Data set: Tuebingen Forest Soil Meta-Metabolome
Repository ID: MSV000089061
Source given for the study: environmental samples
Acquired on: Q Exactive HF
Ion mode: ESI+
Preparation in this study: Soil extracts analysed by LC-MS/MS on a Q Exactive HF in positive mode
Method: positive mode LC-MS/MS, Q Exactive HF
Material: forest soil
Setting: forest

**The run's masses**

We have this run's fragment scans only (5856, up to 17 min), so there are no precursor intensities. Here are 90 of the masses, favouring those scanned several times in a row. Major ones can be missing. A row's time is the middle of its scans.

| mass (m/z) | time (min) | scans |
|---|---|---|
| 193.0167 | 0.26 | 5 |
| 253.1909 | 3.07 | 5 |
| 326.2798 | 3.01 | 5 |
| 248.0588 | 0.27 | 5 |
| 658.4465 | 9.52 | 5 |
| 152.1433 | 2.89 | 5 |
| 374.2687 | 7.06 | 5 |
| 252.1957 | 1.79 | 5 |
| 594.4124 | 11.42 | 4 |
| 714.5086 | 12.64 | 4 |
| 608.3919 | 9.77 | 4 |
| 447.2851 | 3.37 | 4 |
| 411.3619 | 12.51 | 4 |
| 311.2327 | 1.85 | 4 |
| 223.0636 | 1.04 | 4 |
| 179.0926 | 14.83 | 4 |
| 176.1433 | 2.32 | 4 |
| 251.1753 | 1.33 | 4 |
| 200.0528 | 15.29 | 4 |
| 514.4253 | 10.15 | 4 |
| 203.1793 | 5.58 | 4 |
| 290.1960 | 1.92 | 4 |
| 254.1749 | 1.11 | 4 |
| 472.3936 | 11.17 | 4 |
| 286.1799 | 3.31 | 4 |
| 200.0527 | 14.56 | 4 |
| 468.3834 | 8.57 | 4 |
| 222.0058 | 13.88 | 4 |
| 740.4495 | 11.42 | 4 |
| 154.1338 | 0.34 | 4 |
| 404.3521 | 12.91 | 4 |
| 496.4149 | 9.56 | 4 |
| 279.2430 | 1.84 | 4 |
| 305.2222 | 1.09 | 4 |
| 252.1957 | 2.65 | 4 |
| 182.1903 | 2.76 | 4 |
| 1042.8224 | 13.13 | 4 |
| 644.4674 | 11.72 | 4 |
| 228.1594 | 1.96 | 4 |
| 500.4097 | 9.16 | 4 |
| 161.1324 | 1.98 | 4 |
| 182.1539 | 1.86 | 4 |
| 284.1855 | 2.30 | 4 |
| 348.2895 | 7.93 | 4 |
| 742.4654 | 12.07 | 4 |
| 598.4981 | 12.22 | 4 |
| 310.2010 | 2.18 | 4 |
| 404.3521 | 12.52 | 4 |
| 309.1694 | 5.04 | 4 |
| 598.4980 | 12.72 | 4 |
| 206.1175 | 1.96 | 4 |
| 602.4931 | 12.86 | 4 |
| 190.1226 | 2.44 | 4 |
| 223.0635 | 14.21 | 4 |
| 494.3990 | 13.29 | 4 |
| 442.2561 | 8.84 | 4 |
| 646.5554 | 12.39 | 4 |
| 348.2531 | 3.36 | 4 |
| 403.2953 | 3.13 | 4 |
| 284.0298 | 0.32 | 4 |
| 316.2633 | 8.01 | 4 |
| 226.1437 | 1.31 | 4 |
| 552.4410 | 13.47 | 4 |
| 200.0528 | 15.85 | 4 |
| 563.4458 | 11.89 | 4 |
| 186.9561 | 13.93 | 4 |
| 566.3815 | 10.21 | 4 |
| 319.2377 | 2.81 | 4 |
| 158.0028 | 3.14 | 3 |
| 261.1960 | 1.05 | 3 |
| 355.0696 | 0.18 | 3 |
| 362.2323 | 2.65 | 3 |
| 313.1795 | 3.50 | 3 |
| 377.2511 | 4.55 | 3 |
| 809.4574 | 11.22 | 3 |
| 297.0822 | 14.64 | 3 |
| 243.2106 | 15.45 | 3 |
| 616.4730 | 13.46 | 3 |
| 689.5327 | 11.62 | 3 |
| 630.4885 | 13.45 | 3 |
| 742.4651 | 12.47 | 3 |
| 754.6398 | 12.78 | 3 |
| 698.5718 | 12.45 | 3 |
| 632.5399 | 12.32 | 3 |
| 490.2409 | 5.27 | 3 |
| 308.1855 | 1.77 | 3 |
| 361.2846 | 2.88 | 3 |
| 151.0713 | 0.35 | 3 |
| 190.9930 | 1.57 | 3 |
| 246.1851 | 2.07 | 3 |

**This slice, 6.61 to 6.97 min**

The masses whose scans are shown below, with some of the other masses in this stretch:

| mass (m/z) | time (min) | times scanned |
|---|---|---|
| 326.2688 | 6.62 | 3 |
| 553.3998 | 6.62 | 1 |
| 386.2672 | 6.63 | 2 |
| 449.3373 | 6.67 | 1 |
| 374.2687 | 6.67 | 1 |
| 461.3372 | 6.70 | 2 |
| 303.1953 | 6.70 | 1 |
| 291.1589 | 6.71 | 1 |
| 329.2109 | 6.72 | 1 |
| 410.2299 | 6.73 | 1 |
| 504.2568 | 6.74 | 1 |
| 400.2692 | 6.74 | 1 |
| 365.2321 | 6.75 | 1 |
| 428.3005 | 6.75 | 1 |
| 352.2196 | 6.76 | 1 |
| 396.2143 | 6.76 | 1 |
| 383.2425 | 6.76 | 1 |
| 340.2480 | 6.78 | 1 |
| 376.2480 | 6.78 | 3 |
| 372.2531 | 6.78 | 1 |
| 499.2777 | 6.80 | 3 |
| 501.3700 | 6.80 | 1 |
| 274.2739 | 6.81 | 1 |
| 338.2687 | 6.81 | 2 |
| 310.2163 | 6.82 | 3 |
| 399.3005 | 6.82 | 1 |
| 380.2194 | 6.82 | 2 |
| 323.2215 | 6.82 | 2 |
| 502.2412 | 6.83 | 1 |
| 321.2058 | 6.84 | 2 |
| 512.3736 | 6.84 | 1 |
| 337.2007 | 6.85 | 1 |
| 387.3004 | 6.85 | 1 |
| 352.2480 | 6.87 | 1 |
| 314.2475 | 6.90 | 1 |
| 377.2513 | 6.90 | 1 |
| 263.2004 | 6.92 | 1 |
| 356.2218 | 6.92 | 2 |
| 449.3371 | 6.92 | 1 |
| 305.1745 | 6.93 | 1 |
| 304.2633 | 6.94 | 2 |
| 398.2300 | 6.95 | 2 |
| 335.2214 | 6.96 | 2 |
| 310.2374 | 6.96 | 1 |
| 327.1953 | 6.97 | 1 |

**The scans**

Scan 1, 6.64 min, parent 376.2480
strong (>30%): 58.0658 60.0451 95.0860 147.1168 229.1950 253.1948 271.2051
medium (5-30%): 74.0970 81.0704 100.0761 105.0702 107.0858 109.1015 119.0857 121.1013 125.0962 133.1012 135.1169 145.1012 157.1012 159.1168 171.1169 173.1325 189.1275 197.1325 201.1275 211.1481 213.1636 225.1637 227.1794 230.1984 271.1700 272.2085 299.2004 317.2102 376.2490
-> Fragment formulas: 271.2051 C19H27O+, 253.1948 C19H25+, 229.1950 C17H25+, 95.0860 C7H11+, 60.0451 C2H6NO+, 58.0658 C3H8N+. Ion formula probably C22H34NO4+.

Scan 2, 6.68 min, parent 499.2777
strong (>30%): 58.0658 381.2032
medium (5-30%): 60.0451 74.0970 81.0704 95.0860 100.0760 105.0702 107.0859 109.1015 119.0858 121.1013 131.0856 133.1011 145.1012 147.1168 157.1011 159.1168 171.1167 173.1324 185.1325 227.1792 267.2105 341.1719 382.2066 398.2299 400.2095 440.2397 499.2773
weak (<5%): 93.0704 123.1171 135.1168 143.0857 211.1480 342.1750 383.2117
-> Small ions: 109.1015 C8H13+, 107.0859 C8H11+, 100.0760 C5H10NO+, 95.0860 C7H11+, 81.0704 C6H9+. No confident formula. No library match.

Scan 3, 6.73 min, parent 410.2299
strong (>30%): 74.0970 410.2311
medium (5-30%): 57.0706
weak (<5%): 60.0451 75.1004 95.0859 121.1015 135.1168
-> Composition C23H33NNaO4+; not identified further. Another ion of the same compound would help confirm this.

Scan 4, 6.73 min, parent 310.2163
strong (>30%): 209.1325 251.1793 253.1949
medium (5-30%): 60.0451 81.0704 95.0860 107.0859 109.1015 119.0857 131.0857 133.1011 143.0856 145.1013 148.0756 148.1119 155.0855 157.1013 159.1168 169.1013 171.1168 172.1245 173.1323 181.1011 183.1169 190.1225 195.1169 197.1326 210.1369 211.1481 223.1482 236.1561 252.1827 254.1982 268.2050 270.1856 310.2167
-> Fragment formulas: 253.1949 C19H25+, 251.1793 C19H23+, 211.1481 C16H19+, 209.1325 C16H17+. Ion formula probably C21H28NO+.

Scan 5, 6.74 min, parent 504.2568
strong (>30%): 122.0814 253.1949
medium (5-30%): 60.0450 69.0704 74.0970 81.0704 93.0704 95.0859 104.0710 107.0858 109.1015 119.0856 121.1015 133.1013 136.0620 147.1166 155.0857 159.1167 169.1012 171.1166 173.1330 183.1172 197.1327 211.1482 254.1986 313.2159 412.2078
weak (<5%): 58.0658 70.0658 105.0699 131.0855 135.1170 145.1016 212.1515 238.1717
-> Small ions: 155.0857 C12H11+, 122.0814 C4H12NO3+, 107.0858 C8H11+, 95.0859 C7H11+, 81.0704 C6H9+. Candidate ion formulas, none certain: C25H39NNaO8+ 0.16. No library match.

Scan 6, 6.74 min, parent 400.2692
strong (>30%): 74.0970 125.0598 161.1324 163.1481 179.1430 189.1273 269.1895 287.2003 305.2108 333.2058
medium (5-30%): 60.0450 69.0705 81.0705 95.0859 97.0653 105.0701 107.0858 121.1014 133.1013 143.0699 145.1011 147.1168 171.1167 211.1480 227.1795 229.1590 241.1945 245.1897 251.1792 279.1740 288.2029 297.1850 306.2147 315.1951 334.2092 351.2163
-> Peaks explained: 333.2058 C20H29O4+, 305.2108 C19H29O3+, 287.2003 C19H27O2+, 125.0598 C7H9O2+. Composition C21H38NO6+; not identified further.

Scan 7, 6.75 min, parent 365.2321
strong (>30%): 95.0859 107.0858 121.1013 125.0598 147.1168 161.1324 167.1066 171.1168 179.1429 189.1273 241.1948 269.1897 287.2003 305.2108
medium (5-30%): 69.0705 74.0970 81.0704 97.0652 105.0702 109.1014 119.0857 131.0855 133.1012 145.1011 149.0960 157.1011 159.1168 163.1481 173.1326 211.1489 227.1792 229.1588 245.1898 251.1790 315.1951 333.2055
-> Fragments: 287.2003 C19H27O2+, 269.1897 C19H25O+, 189.1273 C13H17O+, 125.0598 C7H9O2+, 107.0858 C8H11+, 95.0859 C7H11+. Composition C21H33O5+; not identified further.

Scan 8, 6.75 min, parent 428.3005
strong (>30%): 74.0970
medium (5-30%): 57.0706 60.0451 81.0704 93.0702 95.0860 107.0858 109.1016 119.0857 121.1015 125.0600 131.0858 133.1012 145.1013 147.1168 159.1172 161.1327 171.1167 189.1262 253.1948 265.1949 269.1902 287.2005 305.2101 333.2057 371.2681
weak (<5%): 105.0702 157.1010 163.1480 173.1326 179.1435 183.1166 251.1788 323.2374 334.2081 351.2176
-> Assigned product ions: 333.2057 C20H29O4+, 107.0858 C8H11+, 95.0860 C7H11+. Composition C23H42NO6+; not identified further.

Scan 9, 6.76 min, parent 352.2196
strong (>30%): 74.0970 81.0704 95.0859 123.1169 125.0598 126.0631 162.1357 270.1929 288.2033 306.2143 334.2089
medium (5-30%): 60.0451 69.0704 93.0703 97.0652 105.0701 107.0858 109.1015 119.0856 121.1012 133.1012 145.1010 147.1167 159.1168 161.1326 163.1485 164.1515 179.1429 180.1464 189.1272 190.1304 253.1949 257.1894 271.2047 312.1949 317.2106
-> Losses from the precursor: H2O to 334.2089, CH2O2 to 306.2143, CH2O2 + H2O to 288.2033. Ion C20H31O5+, likely [M+H]+ of C20H30O5; structure open. What was isolated is the M+1 isotope of that ion.

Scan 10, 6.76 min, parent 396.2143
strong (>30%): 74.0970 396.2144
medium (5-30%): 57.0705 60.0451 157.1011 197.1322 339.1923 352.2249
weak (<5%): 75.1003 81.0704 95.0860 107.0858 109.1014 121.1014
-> Losses from the precursor: CO2 to 352.2249. Ion C22H31NNaO4+, likely [M+Na]+ of C22H31NO4; structure open.

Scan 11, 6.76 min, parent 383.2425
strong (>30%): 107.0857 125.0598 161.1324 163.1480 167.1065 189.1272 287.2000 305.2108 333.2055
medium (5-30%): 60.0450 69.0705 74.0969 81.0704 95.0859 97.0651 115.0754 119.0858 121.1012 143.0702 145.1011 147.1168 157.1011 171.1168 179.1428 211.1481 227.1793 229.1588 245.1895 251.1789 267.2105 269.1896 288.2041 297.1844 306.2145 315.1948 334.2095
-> Assigned product ions: 305.2108 C19H29O3+, 167.1065 C10H15O2+, 125.0598 C7H9O2+. Ion C21H35O6+, likely [M+H]+ of C21H34O6; structure open.

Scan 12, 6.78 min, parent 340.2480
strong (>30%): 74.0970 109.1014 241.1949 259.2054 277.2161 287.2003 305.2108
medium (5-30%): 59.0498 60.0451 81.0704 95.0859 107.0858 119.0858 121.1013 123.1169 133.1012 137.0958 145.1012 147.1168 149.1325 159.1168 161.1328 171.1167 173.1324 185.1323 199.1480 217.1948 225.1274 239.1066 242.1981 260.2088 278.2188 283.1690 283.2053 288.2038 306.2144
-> Fragment formulas: 305.2108 C19H29O3+, 287.2003 C19H27O2+, 277.2161 C18H29O2+, 259.2054 C18H27O+, 241.1949 C18H25+, 109.1014 C8H13+. Composition C19H34NO4+; not identified further.

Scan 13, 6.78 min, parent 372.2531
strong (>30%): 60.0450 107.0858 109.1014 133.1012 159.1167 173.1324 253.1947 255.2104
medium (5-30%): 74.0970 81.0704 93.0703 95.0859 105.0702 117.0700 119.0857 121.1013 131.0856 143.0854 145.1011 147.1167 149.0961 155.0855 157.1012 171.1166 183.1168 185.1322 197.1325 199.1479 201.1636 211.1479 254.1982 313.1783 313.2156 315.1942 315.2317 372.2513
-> Assigned product ions: 255.2104 C19H27+, 253.1947 C19H25+, 109.1014 C8H13+, 60.0450 C2H6NO+. Ion C23H34NO3+, likely [M+H]+ of C23H33NO3; structure open.

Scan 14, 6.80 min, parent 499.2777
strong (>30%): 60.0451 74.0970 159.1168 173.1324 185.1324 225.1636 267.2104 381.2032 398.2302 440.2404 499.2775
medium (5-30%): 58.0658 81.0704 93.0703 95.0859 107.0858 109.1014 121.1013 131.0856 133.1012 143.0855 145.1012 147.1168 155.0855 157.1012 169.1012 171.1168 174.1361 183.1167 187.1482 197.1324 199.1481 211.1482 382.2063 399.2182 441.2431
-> Small ions: 169.1012 C13H13+, 155.0855 C12H11+, 143.0855 C11H11+, 109.1014 C8H13+, 95.0859 C7H11+. No confident formula. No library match.

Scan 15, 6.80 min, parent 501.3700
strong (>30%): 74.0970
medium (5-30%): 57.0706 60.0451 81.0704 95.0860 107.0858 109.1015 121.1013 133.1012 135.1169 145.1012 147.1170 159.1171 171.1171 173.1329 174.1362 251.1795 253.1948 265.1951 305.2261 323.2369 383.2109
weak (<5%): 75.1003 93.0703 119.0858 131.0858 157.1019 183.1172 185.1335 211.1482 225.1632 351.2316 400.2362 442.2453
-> Small ions: 109.1015 C8H13+, 107.0858 C8H11+, 95.0860 C7H11+, 81.0704 C6H9+. No confident formula. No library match.

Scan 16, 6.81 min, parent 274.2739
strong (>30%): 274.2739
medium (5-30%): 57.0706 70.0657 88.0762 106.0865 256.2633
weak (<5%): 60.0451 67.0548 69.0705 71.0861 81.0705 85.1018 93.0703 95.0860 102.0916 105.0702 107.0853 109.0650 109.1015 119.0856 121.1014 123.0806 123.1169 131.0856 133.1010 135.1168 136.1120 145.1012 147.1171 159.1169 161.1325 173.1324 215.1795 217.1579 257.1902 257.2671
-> Assigned product ions: 256.2633 C16H34NO+, 109.1015 C8H13+, 107.0853 C8H11+, 95.0860 C7H11+, 71.0861 C5H11+, 57.0706 C4H9+. Composition C16H36NO2+; not identified further.

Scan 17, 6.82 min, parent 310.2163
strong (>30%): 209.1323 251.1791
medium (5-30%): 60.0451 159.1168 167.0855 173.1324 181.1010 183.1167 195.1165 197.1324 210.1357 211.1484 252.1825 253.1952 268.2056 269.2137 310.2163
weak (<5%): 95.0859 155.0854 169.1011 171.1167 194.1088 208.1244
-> Losses from the precursor: C2H2O to 268.2056. Fragments: 268.2056 C19H26N+, 251.1791 C19H23+, 209.1323 C16H17+. Ion formula probably C21H28NO+.

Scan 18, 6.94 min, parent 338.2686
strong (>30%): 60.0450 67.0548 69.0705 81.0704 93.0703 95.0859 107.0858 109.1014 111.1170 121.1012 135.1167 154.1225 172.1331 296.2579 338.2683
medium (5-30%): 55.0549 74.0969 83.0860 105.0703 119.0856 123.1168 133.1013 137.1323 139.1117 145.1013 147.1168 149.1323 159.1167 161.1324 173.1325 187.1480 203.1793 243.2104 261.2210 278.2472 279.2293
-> Fragments: 296.2579 C18H34NO2+, 95.0859 C7H11+, 81.0704 C6H9+, 69.0705 C5H9+, 67.0548 C5H7+, 60.0450 C2H6NO+. Composition C20H36NO3+; not identified further.

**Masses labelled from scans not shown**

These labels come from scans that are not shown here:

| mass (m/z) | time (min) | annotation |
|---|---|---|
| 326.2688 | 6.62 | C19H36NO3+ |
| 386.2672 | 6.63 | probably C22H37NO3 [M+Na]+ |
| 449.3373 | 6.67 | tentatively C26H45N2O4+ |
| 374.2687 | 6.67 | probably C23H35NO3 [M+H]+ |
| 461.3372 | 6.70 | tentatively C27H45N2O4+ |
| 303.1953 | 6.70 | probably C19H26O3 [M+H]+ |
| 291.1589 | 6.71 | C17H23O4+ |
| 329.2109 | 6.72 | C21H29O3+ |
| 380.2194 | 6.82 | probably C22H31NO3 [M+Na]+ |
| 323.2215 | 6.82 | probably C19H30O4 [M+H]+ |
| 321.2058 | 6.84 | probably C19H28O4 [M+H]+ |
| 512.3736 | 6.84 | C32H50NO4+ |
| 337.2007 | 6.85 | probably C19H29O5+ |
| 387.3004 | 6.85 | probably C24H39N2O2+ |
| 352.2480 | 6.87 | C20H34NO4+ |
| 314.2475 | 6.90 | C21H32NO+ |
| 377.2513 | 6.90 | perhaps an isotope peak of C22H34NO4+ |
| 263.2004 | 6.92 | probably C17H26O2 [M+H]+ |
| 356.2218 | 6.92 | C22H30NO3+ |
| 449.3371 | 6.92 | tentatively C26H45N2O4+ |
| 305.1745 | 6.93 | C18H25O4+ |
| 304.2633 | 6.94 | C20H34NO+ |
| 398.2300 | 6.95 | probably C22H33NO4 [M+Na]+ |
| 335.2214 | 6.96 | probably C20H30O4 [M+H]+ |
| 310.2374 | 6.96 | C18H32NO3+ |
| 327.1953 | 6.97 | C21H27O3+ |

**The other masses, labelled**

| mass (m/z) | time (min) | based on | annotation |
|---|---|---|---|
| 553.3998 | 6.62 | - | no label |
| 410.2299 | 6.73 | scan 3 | probably C23H33NNaO4+ |
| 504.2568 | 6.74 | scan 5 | no label |
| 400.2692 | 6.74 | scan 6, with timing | probably [M+NH4]+ of the molecule that gives 383.2425 (C21H34O6) |
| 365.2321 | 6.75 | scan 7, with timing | probably [M+H-H2O]+ of the molecule that gives 383.2425 (C21H34O6) |
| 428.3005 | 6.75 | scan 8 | C23H42NO6+ |
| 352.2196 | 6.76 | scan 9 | perhaps an isotope peak of C20H31O5+ |
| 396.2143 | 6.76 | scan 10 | probably C22H31NO4 [M+Na]+ |
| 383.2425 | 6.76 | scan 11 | probably C21H34O6 [M+H]+ |
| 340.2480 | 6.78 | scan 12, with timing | probably [M+NH4]+ of the molecule that gives 323.2215 (C19H30O4) |
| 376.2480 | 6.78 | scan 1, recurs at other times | tentatively C22H34NO4+ (perhaps background, or a peak's tail) |
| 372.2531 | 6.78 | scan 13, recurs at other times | probably C23H33NO3 [M+H]+ (perhaps background, or a peak's tail) |
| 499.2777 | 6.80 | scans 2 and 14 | no label |
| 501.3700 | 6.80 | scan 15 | no label |
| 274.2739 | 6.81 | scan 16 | C16H36NO2+ |
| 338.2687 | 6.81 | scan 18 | C20H36NO3+ |
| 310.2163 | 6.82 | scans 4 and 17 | tentatively C21H28NO+ |
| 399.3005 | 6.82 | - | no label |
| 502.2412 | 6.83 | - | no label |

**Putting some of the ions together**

- At 6.76 min, 3 masses probably come from one molecule, C21H34O6: 383.2425 [M+H]+, 400.2692 [M+NH4]+ and 365.2321 [M+H-H2O]+.
- At 6.82 min, 2 masses probably come from one molecule, C19H30O4: 323.2215 [M+H]+ and 340.2480 [M+NH4]+.